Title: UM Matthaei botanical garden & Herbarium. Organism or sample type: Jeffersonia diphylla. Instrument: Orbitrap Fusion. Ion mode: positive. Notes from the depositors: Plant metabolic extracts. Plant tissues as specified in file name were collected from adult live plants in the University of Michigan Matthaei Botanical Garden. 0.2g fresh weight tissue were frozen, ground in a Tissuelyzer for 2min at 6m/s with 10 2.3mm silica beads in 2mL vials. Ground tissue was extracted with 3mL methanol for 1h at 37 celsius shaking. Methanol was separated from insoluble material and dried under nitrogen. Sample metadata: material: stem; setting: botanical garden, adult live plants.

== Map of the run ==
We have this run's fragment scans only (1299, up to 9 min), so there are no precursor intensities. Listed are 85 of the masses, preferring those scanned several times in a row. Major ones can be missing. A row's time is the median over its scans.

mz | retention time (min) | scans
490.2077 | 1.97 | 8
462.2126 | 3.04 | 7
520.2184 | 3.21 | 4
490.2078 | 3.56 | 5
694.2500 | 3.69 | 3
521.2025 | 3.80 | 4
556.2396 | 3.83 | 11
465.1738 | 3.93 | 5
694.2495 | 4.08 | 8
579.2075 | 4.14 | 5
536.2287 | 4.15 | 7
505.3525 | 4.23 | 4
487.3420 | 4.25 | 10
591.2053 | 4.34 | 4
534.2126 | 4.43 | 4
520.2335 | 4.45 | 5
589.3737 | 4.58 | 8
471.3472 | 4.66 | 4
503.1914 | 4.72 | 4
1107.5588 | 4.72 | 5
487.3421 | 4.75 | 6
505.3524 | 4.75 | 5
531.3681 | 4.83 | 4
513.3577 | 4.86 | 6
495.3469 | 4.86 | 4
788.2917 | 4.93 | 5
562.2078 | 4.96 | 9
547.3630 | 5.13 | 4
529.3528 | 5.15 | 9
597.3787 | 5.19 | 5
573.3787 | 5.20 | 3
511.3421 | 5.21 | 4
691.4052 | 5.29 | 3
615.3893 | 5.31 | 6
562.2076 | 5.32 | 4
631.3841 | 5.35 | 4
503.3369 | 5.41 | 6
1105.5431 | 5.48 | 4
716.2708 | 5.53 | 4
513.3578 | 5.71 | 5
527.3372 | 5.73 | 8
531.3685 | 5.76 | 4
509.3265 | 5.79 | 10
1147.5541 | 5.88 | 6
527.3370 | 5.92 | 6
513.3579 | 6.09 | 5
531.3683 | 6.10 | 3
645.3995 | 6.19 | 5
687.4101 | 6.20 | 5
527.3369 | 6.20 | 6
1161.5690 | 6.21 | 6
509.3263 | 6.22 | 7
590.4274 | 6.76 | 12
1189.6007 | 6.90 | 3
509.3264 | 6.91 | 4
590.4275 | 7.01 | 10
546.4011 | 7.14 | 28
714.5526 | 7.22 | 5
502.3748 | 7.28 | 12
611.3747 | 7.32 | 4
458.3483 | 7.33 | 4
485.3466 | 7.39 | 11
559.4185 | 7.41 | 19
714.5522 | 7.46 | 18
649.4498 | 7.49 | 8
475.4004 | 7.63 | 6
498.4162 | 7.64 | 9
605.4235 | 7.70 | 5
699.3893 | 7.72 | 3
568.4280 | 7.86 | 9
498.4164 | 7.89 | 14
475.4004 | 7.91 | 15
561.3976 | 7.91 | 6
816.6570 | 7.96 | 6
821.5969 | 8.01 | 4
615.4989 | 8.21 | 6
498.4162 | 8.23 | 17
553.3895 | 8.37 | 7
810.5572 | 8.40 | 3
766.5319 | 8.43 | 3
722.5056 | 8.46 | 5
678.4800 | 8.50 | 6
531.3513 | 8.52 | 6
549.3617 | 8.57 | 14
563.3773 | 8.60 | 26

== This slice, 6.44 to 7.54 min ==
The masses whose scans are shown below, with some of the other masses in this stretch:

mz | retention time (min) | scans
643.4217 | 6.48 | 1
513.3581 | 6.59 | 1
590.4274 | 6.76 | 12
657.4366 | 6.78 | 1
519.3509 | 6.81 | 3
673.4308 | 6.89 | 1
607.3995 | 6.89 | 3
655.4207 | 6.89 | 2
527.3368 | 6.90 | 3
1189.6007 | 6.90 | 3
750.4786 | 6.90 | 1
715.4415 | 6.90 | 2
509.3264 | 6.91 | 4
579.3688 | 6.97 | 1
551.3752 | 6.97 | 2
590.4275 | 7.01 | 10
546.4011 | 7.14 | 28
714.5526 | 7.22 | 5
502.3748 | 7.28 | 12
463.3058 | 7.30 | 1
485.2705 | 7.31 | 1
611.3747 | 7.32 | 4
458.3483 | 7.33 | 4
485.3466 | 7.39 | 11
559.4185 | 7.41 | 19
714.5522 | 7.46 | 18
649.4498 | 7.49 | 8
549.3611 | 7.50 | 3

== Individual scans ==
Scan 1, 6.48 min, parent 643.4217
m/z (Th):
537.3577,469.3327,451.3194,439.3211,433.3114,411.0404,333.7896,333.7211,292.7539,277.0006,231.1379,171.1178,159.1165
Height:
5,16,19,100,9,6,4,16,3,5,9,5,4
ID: Best ion formula, uncertain: C38H59O8+. This ion alone may not settle the call.
Peak formulas, by exact mass:
m/z 537.3577 C34H49O5+
m/z 469.3327 C30H45O4+
m/z 451.3194 C30H43O3+
m/z 439.3211 C29H43O3+
m/z 433.3114 C30H41O2+
m/z 231.1379 C15H19O2+
m/z 171.1178 C13H15+

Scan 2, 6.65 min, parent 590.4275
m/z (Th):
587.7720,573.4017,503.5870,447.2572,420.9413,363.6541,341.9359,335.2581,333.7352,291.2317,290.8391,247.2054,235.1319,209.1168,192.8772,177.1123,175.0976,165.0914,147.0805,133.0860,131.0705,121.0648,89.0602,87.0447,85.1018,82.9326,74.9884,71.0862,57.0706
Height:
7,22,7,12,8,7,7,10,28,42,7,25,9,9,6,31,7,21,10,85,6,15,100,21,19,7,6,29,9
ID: Tentatively CCCCCCCCCc1ccc(OCCOCCOCCOCCOCCOCCOCCOCCO)cc1 or a related isomer (C31H56O9, [M+NH4]+).
Peak formulas, by exact mass:
m/z 573.4017 C31H57O9+ loss of NH3
m/z 447.2572 C22H39O9+
m/z 291.2317 C19H31O2+
m/z 247.2054 C17H27O+
m/z 235.1319 C14H19O3+
m/z 209.1168 C12H17O3+
m/z 175.0976 C8H15O4+
m/z 165.0914 C10H13O2+
m/z 147.0805 C10H11O+
m/z 131.0705 C6H11O3+
m/z 121.0648 C8H9O+
m/z 87.0447 C4H7O2+
m/z 85.1018 C6H13+
m/z 71.0862 C5H11+
m/z 57.0706 C4H9+
Possible structures for C31H56O9 [M+NH4]+ (probability):
0.30 CCCCCCCCCc1ccc(OCCOCCOCCOCCOCCOCCOCCOCCO)cc1
0.20 CCCCCCC(C)(C)c1ccc(OCCOCCOCCOCCOCCOCCOCCOCCO)cc1
0.50 something else

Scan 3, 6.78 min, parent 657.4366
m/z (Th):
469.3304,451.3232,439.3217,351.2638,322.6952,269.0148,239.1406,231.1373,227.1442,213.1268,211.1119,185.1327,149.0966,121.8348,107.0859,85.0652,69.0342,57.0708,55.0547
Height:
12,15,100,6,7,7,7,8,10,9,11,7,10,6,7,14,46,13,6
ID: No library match. Ranked ion formulas (unconfirmed): C31H67N2O8P2+, score 0.24. Fragments with one fitting formula: 149.0966 C10H13O+, 107.0859 C8H11+, 85.0652 C5H9O+, 69.0342 C4H5O+, 57.0708 C4H9+, 55.0547 C4H7+.

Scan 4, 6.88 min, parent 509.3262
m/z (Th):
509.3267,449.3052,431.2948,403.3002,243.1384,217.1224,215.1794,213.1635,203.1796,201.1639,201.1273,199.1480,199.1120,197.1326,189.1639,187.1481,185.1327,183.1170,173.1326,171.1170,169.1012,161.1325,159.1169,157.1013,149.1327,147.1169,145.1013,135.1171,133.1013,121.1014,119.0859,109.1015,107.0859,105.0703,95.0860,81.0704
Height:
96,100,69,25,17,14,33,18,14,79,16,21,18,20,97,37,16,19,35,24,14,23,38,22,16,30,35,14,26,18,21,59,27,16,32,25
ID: Best ion formula, uncertain: C32H45O5+.
Peak formulas, by exact mass:
m/z 509.3267 precursor
m/z 449.3052 C30H41O3+ loss of C2H4O2
m/z 431.2948 C30H39O2+ loss of C2H6O3
m/z 403.3002 C29H39O+
m/z 243.1384 C16H19O2+
m/z 217.1224 C14H17O2+
m/z 215.1794 C16H23+
m/z 213.1635 C16H21+
m/z 203.1796 C15H23+
m/z 201.1639 C15H21+
m/z 201.1273 C14H17O+
m/z 199.1480 C15H19+
m/z 199.1120 C14H15O+
m/z 197.1326 C15H17+
m/z 187.1481 C14H19+
m/z 185.1327 C14H17+
m/z 183.1170 C14H15+
m/z 171.1170 C13H15+
m/z 169.1012 C13H13+
m/z 161.1325 C12H17+
m/z 157.1013 C12H13+
m/z 147.1169 C11H15+
m/z 145.1013 C11H13+
m/z 135.1171 C10H15+
m/z 133.1013 C10H13+
m/z 121.1014 C9H13+
m/z 119.0859 C9H11+
m/z 109.1015 C8H13+
m/z 107.0859 C8H11+
m/z 105.0703 C8H9+
m/z 95.0860 C7H11+
m/z 81.0704 C6H9+

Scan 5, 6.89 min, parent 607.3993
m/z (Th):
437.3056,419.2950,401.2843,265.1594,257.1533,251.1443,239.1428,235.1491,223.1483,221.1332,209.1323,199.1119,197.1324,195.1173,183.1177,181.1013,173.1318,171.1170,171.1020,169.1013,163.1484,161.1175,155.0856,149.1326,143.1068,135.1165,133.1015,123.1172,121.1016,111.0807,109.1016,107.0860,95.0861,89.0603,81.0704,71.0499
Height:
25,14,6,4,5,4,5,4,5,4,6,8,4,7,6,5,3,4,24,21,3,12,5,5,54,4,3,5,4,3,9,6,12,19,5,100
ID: Best ion formula, uncertain: C38H55O6+.
Peak formulas, by exact mass:
m/z 437.3056 C29H41O3+
m/z 419.2950 C29H39O2+
m/z 401.2843 C29H37O+
m/z 265.1594 C19H21O+
m/z 257.1533 C17H21O2+
m/z 239.1428 C17H19O+
m/z 223.1483 C17H19+
m/z 209.1323 C16H17+
m/z 199.1119 C14H15O+
m/z 197.1324 C15H17+
m/z 195.1173 C15H15+
m/z 183.1177 C14H15+
m/z 181.1013 C14H13+
m/z 171.1020 C9H15O3+
m/z 169.1013 C13H13+
m/z 161.1175 C8H17O3+
m/z 155.0856 C12H11+
m/z 143.1068 C8H15O2+
m/z 135.1165 C10H15+
m/z 123.1172 C9H15+
m/z 121.1016 C9H13+
m/z 109.1016 C8H13+
m/z 107.0860 C8H11+
m/z 95.0861 C7H11+
m/z 81.0704 C6H9+
m/z 71.0499 C4H7O+

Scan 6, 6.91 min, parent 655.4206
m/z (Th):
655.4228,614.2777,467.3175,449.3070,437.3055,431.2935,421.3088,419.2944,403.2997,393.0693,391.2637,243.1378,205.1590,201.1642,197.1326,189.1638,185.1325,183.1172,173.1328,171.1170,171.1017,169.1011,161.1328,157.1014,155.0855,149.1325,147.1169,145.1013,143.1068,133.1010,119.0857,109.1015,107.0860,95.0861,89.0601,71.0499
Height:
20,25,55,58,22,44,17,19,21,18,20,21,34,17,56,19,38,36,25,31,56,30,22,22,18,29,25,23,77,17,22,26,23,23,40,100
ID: Best ion formula, uncertain: C39H59O8+. This ion alone may not settle the call.
Peak formulas, by exact mass:
m/z 655.4228 precursor
m/z 467.3175 C30H43O4+
m/z 449.3070 C30H41O3+
m/z 437.3055 C29H41O3+
m/z 431.2935 C30H39O2+
m/z 421.3088 C29H41O2+
m/z 419.2944 C29H39O2+
m/z 403.2997 C29H39O+
m/z 391.2637 C27H35O2+
m/z 243.1378 C16H19O2+
m/z 205.1590 C14H21O+
m/z 201.1642 C15H21+
m/z 197.1326 C15H17+
m/z 185.1325 C14H17+
m/z 183.1172 C14H15+
m/z 171.1170 C13H15+
m/z 171.1017 C9H15O3+
m/z 169.1011 C13H13+
m/z 161.1328 C12H17+
m/z 157.1014 C12H13+
m/z 155.0855 C12H11+
m/z 147.1169 C11H15+
m/z 145.1013 C11H13+
m/z 143.1068 C8H15O2+
m/z 133.1010 C10H13+
m/z 119.0857 C9H11+
m/z 109.1015 C8H13+
m/z 107.0860 C8H11+
m/z 95.0861 C7H11+
m/z 71.0499 C4H7O+

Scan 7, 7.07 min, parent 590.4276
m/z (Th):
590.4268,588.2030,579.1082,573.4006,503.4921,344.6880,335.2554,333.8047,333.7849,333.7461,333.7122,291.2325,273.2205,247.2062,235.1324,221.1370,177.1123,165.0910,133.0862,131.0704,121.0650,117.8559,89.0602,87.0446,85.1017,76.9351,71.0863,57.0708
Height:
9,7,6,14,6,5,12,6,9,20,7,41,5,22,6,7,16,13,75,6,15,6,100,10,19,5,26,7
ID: Tentatively CCCCCCCCCc1ccc(OCCOCCOCCOCCOCCOCCOCCOCCO)cc1 or a related isomer (C31H56O9, [M+NH4]+).
Peak formulas, by exact mass:
m/z 590.4268 precursor
m/z 573.4006 C31H57O9+ loss of NH3
m/z 291.2325 C19H31O2+
m/z 273.2205 C19H29O+
m/z 247.2062 C17H27O+
m/z 235.1324 C14H19O3+
m/z 165.0910 C10H13O2+
m/z 131.0704 C6H11O3+
m/z 121.0650 C8H9O+
m/z 87.0446 C4H7O2+
m/z 85.1017 C6H13+
m/z 71.0863 C5H11+
m/z 57.0708 C4H9+
Possible structures for C31H56O9 [M+NH4]+ (probability):
0.42 CCCCCCCCCc1ccc(OCCOCCOCCOCCOCCOCCOCCOCCO)cc1
0.07 CCCCCCC(C)(C)c1ccc(OCCOCCOCCOCCOCCOCCOCCOCCO)cc1
0.03 CCC(C)CCC(CC)c1ccc(OCCOCCOCCOCCOCCOCCOCCOCCO)cc1
0.48 something else

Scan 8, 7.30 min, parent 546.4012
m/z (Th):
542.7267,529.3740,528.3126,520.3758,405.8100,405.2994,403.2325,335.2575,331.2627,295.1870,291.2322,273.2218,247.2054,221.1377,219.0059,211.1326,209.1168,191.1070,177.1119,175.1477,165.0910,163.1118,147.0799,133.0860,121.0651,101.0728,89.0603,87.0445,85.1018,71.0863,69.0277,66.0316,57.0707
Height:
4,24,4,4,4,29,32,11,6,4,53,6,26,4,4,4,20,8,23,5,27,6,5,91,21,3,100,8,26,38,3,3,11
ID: Tentatively CCCCCCCCCc1ccc(OCCOCCOCCOCCOCCOCCOCCO)cc1 or a related isomer (C29H52O8, [M+NH4]+). Class: Benzene and substituted derivatives.
Peak formulas, by exact mass:
m/z 529.3740 C29H53O8+ loss of NH3
m/z 403.2325 C20H35O8+
m/z 291.2322 C19H31O2+
m/z 273.2218 C19H29O+
m/z 247.2054 C17H27O+
m/z 209.1168 C12H17O3+
m/z 191.1070 C12H15O2+
m/z 175.1477 C13H19+
m/z 165.0910 C10H13O2+
m/z 163.1118 C11H15O+
m/z 147.0799 C10H11O+
m/z 121.0651 C8H9O+
m/z 87.0445 C4H7O2+
m/z 85.1018 C6H13+
m/z 71.0863 C5H11+
m/z 57.0707 C4H9+
Possible structures for C29H52O8 [M+NH4]+ (probability):
0.21 CCCCCCCCCc1ccc(OCCOCCOCCOCCOCCOCCOCCO)cc1
0.18 CCCCCCC(C)(C)c1ccc(OCCOCCOCCOCCOCCOCCOCCO)cc1
0.61 something else

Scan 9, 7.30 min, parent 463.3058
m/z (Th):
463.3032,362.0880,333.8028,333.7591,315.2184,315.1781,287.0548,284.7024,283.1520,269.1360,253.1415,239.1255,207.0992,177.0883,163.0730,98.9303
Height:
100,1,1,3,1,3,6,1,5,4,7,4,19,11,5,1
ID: Likely formula C25H44O6 ([M+Na]+, ion C25H44NaO6+). This ion alone may not settle the call.
Peak formulas, by exact mass:
m/z 463.3032 precursor
m/z 315.1781 C14H28NaO6+
m/z 283.1520 C13H24NaO5+
m/z 269.1360 C12H22NaO5+
m/z 253.1415 C12H22NaO4+
m/z 239.1255 C11H20NaO4+
m/z 207.0992 C10H16NaO3+
m/z 177.0883 C9H14NaO2+
m/z 163.0730 C8H12NaO2+

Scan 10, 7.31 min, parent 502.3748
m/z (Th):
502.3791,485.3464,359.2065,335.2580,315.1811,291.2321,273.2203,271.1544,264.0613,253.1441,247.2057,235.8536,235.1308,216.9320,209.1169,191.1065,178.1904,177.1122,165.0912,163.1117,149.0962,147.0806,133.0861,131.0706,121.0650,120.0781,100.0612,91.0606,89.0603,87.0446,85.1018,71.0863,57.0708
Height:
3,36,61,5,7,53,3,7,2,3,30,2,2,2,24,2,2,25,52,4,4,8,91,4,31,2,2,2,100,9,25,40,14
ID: Likely formula C27H48O7 ([M+NH4]+, ion C27H52NO7+).
Peak formulas, by exact mass:
m/z 502.3791 precursor
m/z 485.3464 C27H49O7+ loss of NH3
m/z 359.2065 C18H31O7+
m/z 315.1811 C16H27O6+
m/z 271.1544 C14H23O5+
m/z 247.2057 C17H27O+
m/z 209.1169 C12H17O3+
m/z 165.0912 C10H13O2+
m/z 149.0962 C10H13O+
m/z 147.0806 C10H11O+
m/z 121.0650 C8H9O+
m/z 87.0446 C4H7O2+
m/z 85.1018 C6H13+
m/z 71.0863 C5H11+
m/z 57.0708 C4H9+
Possible structures for C27H48O7 [M+NH4]+ (probability):
0.21 CCCCCCC(C)(C)c1ccc(OCCOCCOCCOCCOCCOCCO)cc1
0.14 CCCCCCCCCc1ccc(OCCOCCOCCOCCOCCOCCO)cc1
0.65 something else

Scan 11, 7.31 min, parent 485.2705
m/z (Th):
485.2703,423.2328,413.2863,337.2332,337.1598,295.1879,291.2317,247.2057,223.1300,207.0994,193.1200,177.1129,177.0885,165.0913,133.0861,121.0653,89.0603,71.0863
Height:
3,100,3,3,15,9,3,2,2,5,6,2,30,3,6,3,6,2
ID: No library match. Formula: undetermined. Fragments with one fitting formula: 133.0861 C6H13O3+, 89.0603 C4H9O2+.

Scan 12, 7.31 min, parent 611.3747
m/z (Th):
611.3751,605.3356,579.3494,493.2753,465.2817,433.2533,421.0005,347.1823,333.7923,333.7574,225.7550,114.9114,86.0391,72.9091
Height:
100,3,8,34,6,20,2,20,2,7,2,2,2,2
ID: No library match. Ranked ion formulas (unconfirmed): C28H55N2O12+, score 0.12. Losses from the precursor: CH4O to 579.3494.

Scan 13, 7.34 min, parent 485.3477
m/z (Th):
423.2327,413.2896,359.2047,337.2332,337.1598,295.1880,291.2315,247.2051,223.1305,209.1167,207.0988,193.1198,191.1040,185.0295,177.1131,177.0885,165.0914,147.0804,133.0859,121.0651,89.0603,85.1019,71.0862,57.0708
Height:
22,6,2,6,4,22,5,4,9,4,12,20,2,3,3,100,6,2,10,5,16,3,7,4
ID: Best ion formula, uncertain: C27H49O7+. A better scan would help confirm this. Some main peaks are unassigned, so the spectrum may be mixed.

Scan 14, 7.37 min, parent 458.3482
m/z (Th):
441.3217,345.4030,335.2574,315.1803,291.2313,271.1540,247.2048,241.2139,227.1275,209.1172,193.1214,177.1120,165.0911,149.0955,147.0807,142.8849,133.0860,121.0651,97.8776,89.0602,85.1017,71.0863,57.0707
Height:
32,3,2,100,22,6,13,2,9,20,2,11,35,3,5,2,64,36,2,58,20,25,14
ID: Likely formula C25H44O6 ([M+NH4]+, ion C25H48NO6+).
Peak formulas, by exact mass:
m/z 441.3217 C25H45O6+ loss of NH3
m/z 315.1803 C16H27O6+
m/z 271.1540 C14H23O5+
m/z 247.2048 C17H27O+
m/z 227.1275 C12H19O4+
m/z 209.1172 C12H17O3+
m/z 165.0911 C10H13O2+
m/z 147.0807 C10H11O+
m/z 121.0651 C8H9O+
m/z 85.1017 C6H13+
m/z 71.0863 C5H11+
m/z 57.0707 C4H9+
Possible structures for C25H44O6 [M+NH4]+ (probability):
0.28 CCCCCCC(C)(C)c1ccc(OCCOCCOCCOCCOCCO)cc1
0.14 CCCCCCCCCc1ccc(OCCOCCOCCOCCOCCO)cc1
0.58 something else

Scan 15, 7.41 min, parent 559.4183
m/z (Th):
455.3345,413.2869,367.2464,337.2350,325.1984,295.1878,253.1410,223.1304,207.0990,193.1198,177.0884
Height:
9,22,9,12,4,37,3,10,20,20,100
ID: Best ion formula, uncertain: C27H55N6O6+.
Peak formulas, by exact mass:
m/z 455.3345 C22H43N6O4+
m/z 413.2869 C19H37N6O4+
m/z 337.2350 C15H33N2O6+
m/z 223.1304 C9H15N6O+
m/z 207.0990 C8H11N6O+
m/z 193.1198 C8H13N6+
m/z 177.0884 C7H9N6+
Possible structures for C27H54N6O6 [M+H]+ (probability):
0.45 CC(C)OCN(COC(C)C)c1nc(N(COC(C)C)COC(C)C)nc(N(COC(C)C)COC(C)C)n1
0.55 something else

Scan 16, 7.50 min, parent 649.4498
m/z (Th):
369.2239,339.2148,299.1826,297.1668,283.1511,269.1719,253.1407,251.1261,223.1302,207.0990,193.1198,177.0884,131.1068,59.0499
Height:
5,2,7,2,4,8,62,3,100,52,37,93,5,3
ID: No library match. Ranked ion formulas (unconfirmed): C32H66NaO11+, score 0.14.

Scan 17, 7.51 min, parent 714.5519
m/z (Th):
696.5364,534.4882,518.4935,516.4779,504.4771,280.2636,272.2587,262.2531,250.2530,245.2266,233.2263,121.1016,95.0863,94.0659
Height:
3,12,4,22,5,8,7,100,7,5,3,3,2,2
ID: A weak lead: HexCer 34:2;O3, C40H75NO9, [M+H]+.
Peak formulas, by exact mass:
m/z 534.4882 C34H64NO3+
m/z 518.4935 C34H64NO2+
m/z 516.4779 C34H62NO2+
m/z 504.4771 C33H62NO2+
m/z 280.2636 C18H34NO+
m/z 272.2587 C16H34NO2+
m/z 262.2531 C18H32N+
m/z 250.2530 C17H32N+
m/z 245.2266 C18H29+

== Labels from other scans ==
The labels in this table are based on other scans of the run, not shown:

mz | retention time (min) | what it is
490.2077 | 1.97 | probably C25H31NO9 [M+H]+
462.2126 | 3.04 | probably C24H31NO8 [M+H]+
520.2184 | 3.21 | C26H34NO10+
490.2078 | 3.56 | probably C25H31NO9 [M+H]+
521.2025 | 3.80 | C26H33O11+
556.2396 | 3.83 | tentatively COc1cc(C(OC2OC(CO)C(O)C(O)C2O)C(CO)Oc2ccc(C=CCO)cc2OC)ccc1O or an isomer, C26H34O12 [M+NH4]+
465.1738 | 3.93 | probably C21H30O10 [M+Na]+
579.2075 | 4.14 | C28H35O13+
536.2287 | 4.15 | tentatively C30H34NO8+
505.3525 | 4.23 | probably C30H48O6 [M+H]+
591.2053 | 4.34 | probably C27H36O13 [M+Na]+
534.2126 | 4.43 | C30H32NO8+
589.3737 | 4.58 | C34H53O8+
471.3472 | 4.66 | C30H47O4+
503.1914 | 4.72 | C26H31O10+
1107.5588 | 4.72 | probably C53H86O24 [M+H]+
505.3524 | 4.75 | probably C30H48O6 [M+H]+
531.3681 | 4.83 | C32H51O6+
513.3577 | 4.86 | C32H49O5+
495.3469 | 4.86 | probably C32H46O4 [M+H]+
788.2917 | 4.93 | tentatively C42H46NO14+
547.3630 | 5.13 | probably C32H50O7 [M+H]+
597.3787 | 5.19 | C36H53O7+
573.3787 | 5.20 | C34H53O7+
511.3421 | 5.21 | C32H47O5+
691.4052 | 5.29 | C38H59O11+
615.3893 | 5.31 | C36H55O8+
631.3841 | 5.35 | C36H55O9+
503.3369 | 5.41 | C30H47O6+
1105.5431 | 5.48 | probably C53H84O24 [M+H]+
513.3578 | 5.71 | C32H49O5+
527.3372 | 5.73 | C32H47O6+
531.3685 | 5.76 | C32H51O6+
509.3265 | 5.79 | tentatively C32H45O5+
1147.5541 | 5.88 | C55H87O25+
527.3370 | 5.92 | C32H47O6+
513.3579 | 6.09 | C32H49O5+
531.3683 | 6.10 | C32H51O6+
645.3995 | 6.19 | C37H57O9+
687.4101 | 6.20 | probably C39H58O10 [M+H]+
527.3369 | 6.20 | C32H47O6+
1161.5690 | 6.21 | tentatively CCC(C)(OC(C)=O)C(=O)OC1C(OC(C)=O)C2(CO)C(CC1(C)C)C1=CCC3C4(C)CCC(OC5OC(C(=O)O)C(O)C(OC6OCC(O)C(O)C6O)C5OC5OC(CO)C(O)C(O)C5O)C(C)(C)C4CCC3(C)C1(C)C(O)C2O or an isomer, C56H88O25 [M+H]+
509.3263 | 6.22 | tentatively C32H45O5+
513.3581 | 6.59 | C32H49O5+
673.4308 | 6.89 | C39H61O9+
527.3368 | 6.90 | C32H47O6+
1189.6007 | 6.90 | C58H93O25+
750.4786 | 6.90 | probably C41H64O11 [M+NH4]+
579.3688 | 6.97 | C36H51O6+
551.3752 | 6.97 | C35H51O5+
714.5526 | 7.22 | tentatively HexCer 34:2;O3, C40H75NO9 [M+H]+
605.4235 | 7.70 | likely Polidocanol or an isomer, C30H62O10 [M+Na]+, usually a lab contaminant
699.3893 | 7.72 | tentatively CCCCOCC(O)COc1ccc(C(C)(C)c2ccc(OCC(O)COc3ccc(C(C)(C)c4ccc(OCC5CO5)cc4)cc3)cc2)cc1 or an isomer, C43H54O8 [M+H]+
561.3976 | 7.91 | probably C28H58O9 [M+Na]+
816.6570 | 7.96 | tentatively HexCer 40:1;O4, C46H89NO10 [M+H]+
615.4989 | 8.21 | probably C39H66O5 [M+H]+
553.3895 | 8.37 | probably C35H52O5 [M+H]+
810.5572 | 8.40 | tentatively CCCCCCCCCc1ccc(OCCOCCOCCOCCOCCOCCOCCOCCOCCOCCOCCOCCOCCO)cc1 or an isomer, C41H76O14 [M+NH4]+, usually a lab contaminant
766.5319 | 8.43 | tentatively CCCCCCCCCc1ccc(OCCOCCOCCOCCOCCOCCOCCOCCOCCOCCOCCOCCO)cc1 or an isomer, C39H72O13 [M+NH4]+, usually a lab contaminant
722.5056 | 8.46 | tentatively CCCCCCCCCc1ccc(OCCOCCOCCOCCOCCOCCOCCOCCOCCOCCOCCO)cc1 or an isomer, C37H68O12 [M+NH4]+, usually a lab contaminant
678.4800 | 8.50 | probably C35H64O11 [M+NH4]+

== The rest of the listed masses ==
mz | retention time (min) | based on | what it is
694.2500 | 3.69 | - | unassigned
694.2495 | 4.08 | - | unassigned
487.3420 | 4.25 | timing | probably [M+H-H2O]+ of the molecule that gives 505.3525 (C30H48O6)
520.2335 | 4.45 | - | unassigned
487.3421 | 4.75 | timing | probably [M+H-H2O]+ of the molecule that gives 505.3524 (C30H48O6)
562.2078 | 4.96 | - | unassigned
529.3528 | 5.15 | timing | probably [M+H-H2O]+ of the molecule that gives 547.3630 (C32H50O7)
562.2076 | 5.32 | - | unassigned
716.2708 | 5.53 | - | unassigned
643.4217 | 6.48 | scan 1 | tentatively C38H59O8+
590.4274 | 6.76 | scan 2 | tentatively CCCCCCCCCc1ccc(OCCOCCOCCOCCOCCOCCOCCOCCO)cc1 or an isomer, C31H56O9 [M+NH4]+, usually a lab contaminant
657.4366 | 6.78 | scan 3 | unassigned
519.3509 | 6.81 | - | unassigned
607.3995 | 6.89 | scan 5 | tentatively C38H55O6+
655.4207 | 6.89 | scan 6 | tentatively C39H59O8+
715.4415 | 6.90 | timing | probably [M+H-H2O]+ of the molecule that gives 750.4786 (C41H64O11)
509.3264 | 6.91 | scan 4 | tentatively C32H45O5+
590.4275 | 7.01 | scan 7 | tentatively CCCCCCCCCc1ccc(OCCOCCOCCOCCOCCOCCOCCOCCO)cc1 or an isomer, C31H56O9 [M+NH4]+, usually a lab contaminant
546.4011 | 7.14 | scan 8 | tentatively CCCCCCCCCc1ccc(OCCOCCOCCOCCOCCOCCOCCO)cc1 or an isomer, C29H52O8 [M+NH4]+, usually a lab contaminant
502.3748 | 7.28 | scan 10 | probably C27H48O7 [M+NH4]+
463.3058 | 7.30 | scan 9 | probably C25H44O6 [M+Na]+
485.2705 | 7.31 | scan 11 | unassigned
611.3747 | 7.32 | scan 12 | unassigned
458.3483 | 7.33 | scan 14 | probably C25H44O6 [M+NH4]+
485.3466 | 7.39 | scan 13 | tentatively C27H49O7+ (the spectrum may be mixed)
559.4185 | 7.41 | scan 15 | tentatively C27H55N6O6+
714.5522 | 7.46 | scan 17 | tentatively HexCer 34:2;O3, C40H75NO9 [M+H]+
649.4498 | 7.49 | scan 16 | unassigned
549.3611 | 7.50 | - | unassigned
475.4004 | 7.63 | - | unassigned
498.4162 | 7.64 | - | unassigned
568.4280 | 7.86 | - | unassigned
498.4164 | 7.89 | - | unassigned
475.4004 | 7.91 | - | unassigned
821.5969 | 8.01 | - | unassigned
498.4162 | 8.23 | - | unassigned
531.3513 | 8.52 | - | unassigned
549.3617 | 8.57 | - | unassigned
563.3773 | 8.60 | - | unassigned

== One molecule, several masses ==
- At 4.23 min, 2 masses probably come from one molecule, C30H48O6: 505.3525 [M+H]+ and 487.3420 [M+H-H2O]+.
- At 4.75 min, 2 masses probably come from one molecule, C30H48O6: 505.3524 [M+H]+ and 487.3421 [M+H-H2O]+.
- At 5.13 min, 2 masses probably come from one molecule, C32H50O7: 547.3630 [M+H]+ and 529.3528 [M+H-H2O]+.
- At 6.90 min, 2 masses probably come from one molecule, C41H64O11: 750.4786 [M+NH4]+ and 715.4415 [M+H-H2O]+.